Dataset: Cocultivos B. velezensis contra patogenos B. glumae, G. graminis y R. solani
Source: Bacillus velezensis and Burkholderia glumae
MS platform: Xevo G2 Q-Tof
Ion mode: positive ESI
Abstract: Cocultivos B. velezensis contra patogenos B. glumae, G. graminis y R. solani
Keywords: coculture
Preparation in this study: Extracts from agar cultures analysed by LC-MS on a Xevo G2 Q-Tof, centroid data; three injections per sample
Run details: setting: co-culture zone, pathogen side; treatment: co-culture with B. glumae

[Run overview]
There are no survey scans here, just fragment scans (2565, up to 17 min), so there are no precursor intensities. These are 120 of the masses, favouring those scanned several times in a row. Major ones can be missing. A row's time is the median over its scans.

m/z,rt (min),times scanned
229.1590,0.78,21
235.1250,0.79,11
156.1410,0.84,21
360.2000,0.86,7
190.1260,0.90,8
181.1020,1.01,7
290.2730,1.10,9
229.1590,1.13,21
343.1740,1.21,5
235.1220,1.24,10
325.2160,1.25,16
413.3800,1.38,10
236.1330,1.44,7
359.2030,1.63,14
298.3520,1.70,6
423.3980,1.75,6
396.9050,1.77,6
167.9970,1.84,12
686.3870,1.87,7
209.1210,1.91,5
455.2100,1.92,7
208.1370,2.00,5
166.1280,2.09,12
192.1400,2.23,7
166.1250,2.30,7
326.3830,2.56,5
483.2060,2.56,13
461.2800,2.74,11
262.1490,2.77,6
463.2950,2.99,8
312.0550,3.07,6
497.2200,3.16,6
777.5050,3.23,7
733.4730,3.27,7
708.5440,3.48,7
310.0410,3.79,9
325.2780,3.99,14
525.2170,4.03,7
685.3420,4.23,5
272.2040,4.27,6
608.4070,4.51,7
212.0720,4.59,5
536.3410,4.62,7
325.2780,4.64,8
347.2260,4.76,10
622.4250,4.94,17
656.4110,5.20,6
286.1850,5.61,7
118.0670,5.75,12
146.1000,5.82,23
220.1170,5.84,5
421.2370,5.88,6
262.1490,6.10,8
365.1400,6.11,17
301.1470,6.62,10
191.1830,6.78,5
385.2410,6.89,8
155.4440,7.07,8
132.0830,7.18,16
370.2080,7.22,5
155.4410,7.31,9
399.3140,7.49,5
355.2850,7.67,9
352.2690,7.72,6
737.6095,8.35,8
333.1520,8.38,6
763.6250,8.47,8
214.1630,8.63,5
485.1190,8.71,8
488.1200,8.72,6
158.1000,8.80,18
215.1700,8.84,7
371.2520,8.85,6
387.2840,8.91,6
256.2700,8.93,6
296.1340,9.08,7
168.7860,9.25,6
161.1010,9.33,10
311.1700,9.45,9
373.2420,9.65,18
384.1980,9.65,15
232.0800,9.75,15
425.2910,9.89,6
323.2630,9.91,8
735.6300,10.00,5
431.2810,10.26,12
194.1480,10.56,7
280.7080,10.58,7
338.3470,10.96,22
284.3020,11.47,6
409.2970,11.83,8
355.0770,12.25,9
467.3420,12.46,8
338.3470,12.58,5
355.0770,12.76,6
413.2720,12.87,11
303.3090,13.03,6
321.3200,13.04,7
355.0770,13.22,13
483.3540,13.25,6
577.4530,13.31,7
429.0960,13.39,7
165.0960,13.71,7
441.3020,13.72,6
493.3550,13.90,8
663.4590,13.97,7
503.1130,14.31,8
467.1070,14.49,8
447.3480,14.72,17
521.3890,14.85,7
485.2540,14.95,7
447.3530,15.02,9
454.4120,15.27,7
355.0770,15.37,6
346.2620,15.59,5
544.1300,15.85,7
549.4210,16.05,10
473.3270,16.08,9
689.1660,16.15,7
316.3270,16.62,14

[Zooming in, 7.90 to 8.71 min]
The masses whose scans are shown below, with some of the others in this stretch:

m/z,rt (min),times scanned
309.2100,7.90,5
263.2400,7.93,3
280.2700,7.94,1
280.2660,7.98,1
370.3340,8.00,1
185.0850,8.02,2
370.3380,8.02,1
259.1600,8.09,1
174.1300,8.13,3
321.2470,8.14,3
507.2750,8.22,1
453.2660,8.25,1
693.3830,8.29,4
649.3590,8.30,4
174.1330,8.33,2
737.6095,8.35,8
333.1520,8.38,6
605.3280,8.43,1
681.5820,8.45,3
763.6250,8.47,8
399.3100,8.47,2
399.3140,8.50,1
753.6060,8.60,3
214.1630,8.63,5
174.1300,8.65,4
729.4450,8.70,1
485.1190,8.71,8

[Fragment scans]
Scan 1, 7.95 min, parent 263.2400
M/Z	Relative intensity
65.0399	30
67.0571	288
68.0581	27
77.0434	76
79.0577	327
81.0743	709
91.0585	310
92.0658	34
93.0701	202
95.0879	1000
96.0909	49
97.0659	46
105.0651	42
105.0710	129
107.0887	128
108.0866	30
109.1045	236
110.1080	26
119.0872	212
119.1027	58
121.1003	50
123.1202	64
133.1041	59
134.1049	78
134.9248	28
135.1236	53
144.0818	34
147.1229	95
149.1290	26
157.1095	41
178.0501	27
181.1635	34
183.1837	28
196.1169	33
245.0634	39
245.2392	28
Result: Tentative composition C18H31O+. A better scan would help confirm this. Much of the strong signal is not assigned to this ion.

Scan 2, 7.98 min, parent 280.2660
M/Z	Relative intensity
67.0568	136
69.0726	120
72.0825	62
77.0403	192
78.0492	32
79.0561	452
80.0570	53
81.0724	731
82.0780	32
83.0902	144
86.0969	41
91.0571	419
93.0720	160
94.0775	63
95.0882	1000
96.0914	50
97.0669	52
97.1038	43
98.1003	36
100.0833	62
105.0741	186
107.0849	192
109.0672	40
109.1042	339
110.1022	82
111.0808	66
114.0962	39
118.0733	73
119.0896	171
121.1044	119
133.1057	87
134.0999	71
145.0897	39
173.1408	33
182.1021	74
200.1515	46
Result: Tentative composition C18H34NO+. This ion alone may not settle the call. Much of the strong signal is not assigned to this ion.

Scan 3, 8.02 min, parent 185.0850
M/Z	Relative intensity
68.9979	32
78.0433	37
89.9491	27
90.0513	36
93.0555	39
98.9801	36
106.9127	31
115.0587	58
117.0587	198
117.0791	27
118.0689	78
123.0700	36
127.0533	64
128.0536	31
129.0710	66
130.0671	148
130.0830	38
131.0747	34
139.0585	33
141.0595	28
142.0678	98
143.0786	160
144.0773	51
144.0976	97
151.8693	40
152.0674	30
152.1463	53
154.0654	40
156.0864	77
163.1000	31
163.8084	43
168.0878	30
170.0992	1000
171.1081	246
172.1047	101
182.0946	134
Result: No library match. No confident formula. Fragments with one fitting formula: 129.0710 C10H9+.

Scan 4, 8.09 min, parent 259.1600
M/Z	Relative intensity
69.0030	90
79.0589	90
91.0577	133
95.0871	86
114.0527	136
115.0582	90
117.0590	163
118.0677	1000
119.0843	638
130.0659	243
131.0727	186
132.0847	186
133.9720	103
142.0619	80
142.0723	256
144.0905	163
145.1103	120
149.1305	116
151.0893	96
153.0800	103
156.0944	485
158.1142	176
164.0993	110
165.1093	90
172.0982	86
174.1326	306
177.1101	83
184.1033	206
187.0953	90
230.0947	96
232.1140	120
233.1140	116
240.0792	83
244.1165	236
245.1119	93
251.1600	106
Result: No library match. No confident formula.

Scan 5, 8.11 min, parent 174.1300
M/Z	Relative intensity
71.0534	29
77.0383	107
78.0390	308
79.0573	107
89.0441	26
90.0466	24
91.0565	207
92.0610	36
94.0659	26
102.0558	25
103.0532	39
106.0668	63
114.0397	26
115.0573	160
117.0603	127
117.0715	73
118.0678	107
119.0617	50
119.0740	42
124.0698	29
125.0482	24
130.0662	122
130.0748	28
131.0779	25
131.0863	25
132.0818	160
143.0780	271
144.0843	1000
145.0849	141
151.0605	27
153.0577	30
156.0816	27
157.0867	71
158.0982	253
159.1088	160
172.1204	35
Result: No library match. No confident formula. Losses from the precursor: C3H6 to 132.0818, C4H8 to 118.0678. Fragments with one fitting formula: 158.0982 C11H12N+, 132.0818 C9H10N+, 130.0662 C9H8N+.

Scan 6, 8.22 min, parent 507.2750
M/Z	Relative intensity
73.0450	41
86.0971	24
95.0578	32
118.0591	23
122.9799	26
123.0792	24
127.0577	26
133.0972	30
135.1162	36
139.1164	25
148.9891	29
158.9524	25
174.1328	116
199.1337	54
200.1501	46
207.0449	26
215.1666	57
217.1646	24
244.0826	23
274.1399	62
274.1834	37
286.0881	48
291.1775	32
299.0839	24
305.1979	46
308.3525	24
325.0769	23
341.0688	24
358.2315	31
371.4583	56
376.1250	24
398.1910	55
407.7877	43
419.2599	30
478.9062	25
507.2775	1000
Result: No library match. No confident formula. Fragments with one fitting formula: 86.0971 C5H12N+.

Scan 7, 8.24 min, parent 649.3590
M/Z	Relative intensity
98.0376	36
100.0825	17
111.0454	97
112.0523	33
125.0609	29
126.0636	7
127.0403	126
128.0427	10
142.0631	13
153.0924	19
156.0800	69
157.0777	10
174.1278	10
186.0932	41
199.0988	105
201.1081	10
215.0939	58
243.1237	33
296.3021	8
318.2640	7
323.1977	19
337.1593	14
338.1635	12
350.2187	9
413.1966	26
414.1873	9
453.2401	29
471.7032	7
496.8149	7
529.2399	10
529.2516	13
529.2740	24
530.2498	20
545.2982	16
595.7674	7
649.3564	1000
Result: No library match. No confident formula. Fragments with one fitting formula: 157.0777 C10H9N2+, 153.0924 C9H13O2+, 127.0403 C6H7O3+, 125.0609 C7H9O2+, 111.0454 C6H7O2+.

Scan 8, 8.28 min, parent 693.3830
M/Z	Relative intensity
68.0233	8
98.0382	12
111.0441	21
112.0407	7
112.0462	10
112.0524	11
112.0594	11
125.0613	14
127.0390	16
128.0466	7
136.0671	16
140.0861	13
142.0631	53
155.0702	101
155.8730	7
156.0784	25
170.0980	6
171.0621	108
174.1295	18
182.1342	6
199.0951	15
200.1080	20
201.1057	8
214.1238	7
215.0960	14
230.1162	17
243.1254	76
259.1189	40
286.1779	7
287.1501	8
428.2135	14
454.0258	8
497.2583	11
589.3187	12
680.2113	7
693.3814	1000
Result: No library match. No confident formula. Fragments with one fitting formula: 174.1295 C12H16N+, 170.0980 C12H12N+, 125.0613 C7H9O2+, 112.0407 C5H6NO2+.

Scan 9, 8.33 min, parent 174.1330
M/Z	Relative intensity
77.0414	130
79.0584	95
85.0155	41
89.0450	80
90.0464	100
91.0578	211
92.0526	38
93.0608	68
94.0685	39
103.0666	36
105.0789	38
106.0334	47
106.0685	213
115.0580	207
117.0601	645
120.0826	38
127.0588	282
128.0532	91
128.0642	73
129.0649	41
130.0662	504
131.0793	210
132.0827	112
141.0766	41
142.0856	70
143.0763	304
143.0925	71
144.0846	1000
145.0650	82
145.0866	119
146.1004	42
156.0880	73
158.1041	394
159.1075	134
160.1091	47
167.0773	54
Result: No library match. No confident formula. Losses from the precursor: C3H9N to 115.0580.

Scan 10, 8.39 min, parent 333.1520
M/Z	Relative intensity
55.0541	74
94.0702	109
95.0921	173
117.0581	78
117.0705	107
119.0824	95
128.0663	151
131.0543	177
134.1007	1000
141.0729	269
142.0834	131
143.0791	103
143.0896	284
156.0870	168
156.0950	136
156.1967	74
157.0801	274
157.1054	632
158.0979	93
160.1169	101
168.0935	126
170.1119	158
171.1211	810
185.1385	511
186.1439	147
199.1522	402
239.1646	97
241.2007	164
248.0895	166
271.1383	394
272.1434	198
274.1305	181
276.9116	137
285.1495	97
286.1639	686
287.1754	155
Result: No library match. No confident formula. Fragments with one fitting formula: 119.0824 C4H11N2O2+, 117.0705 C9H9+, 55.0541 C4H7+.

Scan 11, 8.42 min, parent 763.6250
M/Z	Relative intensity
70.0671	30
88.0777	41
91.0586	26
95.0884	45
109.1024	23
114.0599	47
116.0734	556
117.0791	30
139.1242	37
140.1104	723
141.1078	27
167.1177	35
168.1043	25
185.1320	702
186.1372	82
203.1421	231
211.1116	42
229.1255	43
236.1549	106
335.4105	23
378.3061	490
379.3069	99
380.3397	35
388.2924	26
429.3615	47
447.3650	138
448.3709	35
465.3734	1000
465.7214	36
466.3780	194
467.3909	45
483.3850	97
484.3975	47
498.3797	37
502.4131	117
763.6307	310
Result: Tentative composition C45H83N2O7+.

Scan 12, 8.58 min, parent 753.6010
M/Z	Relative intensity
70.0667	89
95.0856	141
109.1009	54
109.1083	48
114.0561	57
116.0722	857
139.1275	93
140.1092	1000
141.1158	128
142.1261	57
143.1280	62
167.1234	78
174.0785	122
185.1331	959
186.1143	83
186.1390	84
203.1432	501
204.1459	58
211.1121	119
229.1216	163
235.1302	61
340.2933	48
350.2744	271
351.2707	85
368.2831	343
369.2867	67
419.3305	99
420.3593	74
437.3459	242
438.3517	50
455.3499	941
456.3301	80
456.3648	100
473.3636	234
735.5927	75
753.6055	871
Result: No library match. No confident formula. Fragments with one fitting formula: 114.0561 C5H8NO2+, 95.0856 C7H11+.

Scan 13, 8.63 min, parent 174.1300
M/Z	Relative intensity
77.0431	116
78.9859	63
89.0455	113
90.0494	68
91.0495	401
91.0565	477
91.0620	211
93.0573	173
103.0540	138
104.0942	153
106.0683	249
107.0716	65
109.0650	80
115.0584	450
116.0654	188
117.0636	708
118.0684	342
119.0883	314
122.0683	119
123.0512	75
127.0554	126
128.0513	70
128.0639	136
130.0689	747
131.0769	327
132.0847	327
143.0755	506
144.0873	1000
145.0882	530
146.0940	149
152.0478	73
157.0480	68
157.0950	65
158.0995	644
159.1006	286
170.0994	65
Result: Tentative composition C12H16N+. A better scan would help confirm this. Much of the strong signal is not assigned to this ion.

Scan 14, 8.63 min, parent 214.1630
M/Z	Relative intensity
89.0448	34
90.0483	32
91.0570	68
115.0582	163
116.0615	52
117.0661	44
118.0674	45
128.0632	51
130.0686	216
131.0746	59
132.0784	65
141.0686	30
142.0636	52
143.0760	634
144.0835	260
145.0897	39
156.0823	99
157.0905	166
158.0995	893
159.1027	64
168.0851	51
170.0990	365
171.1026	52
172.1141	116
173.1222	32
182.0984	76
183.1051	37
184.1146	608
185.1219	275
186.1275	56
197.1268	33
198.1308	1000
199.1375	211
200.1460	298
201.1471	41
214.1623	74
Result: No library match. No confident formula. Losses from the precursor: C4H8 to 158.0995. Fragments with one fitting formula: 172.1141 C12H14N+.

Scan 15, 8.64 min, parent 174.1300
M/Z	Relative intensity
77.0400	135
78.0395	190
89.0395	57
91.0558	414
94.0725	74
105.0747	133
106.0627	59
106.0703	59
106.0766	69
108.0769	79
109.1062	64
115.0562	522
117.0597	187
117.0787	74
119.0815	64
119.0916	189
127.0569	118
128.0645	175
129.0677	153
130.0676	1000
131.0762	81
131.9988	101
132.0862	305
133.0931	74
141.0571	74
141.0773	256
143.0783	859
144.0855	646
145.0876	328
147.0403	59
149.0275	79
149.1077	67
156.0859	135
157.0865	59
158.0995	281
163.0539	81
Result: Tentative composition C12H16N+. A better scan would help confirm this. Much of the strong signal is not assigned to this ion.

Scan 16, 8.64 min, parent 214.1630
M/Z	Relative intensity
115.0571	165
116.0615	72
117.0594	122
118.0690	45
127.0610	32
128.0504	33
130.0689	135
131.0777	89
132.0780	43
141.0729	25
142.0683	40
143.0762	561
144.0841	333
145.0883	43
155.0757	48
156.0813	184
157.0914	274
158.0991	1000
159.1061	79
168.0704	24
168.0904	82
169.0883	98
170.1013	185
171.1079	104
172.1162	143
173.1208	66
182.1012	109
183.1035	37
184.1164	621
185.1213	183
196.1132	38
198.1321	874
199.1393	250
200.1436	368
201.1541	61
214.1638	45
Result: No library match. No confident formula. Losses from the precursor: C3H6 to 172.1162, C4H8 to 158.0991.

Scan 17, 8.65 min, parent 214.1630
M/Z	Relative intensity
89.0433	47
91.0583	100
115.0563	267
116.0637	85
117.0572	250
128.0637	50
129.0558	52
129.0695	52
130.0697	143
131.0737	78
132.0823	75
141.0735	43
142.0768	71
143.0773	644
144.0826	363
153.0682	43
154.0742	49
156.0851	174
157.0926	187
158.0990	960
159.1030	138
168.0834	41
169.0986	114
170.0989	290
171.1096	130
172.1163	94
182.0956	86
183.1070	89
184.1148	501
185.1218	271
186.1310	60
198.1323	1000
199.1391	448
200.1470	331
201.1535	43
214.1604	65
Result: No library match. No confident formula. Losses from the precursor: C4H8 to 158.0990.

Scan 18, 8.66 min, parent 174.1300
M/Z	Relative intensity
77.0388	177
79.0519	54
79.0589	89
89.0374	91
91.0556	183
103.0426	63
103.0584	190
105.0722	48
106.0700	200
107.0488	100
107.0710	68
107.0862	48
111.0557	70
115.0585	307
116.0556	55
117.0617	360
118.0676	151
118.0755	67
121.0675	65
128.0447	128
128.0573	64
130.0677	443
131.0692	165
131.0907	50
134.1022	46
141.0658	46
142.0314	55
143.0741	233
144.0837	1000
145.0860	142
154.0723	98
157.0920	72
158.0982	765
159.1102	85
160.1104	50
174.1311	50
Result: Tentative composition C12H16N+. A better scan would help confirm this. Much of the strong signal is not assigned to this ion.

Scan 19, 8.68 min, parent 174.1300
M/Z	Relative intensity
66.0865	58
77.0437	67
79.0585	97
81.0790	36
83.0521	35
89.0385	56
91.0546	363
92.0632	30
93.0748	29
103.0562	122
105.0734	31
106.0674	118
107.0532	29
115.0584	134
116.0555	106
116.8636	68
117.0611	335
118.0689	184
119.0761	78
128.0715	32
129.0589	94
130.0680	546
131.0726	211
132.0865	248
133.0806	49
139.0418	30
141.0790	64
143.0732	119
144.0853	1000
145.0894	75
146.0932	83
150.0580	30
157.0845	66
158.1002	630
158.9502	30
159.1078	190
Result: Tentative composition C12H16N+. A better scan would help confirm this. Much of the strong signal is not assigned to this ion.

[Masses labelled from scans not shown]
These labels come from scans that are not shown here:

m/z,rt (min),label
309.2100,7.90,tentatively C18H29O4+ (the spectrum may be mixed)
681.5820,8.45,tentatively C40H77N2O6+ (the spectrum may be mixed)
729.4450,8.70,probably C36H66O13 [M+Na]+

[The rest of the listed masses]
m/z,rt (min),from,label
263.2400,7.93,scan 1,tentatively C18H31O+ (the spectrum may be mixed)
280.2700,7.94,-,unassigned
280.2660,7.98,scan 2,tentatively C18H34NO+ (the spectrum may be mixed)
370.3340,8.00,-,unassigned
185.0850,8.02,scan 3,unassigned
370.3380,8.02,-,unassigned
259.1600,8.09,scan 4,unassigned
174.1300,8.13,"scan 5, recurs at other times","unassigned (perhaps background, or a peak's tail)"
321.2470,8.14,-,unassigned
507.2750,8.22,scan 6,unassigned
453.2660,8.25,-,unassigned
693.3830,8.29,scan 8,unassigned
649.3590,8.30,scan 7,unassigned
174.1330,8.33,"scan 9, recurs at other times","unassigned (perhaps background, or a peak's tail)"
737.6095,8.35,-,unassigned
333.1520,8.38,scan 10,unassigned
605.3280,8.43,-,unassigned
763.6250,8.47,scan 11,tentatively C45H83N2O7+
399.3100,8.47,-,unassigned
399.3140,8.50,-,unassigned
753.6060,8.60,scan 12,unassigned
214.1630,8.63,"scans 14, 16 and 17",unassigned
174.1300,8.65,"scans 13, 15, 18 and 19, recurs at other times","tentatively C12H16N+ (the spectrum may be mixed) (perhaps background, or a peak's tail)"
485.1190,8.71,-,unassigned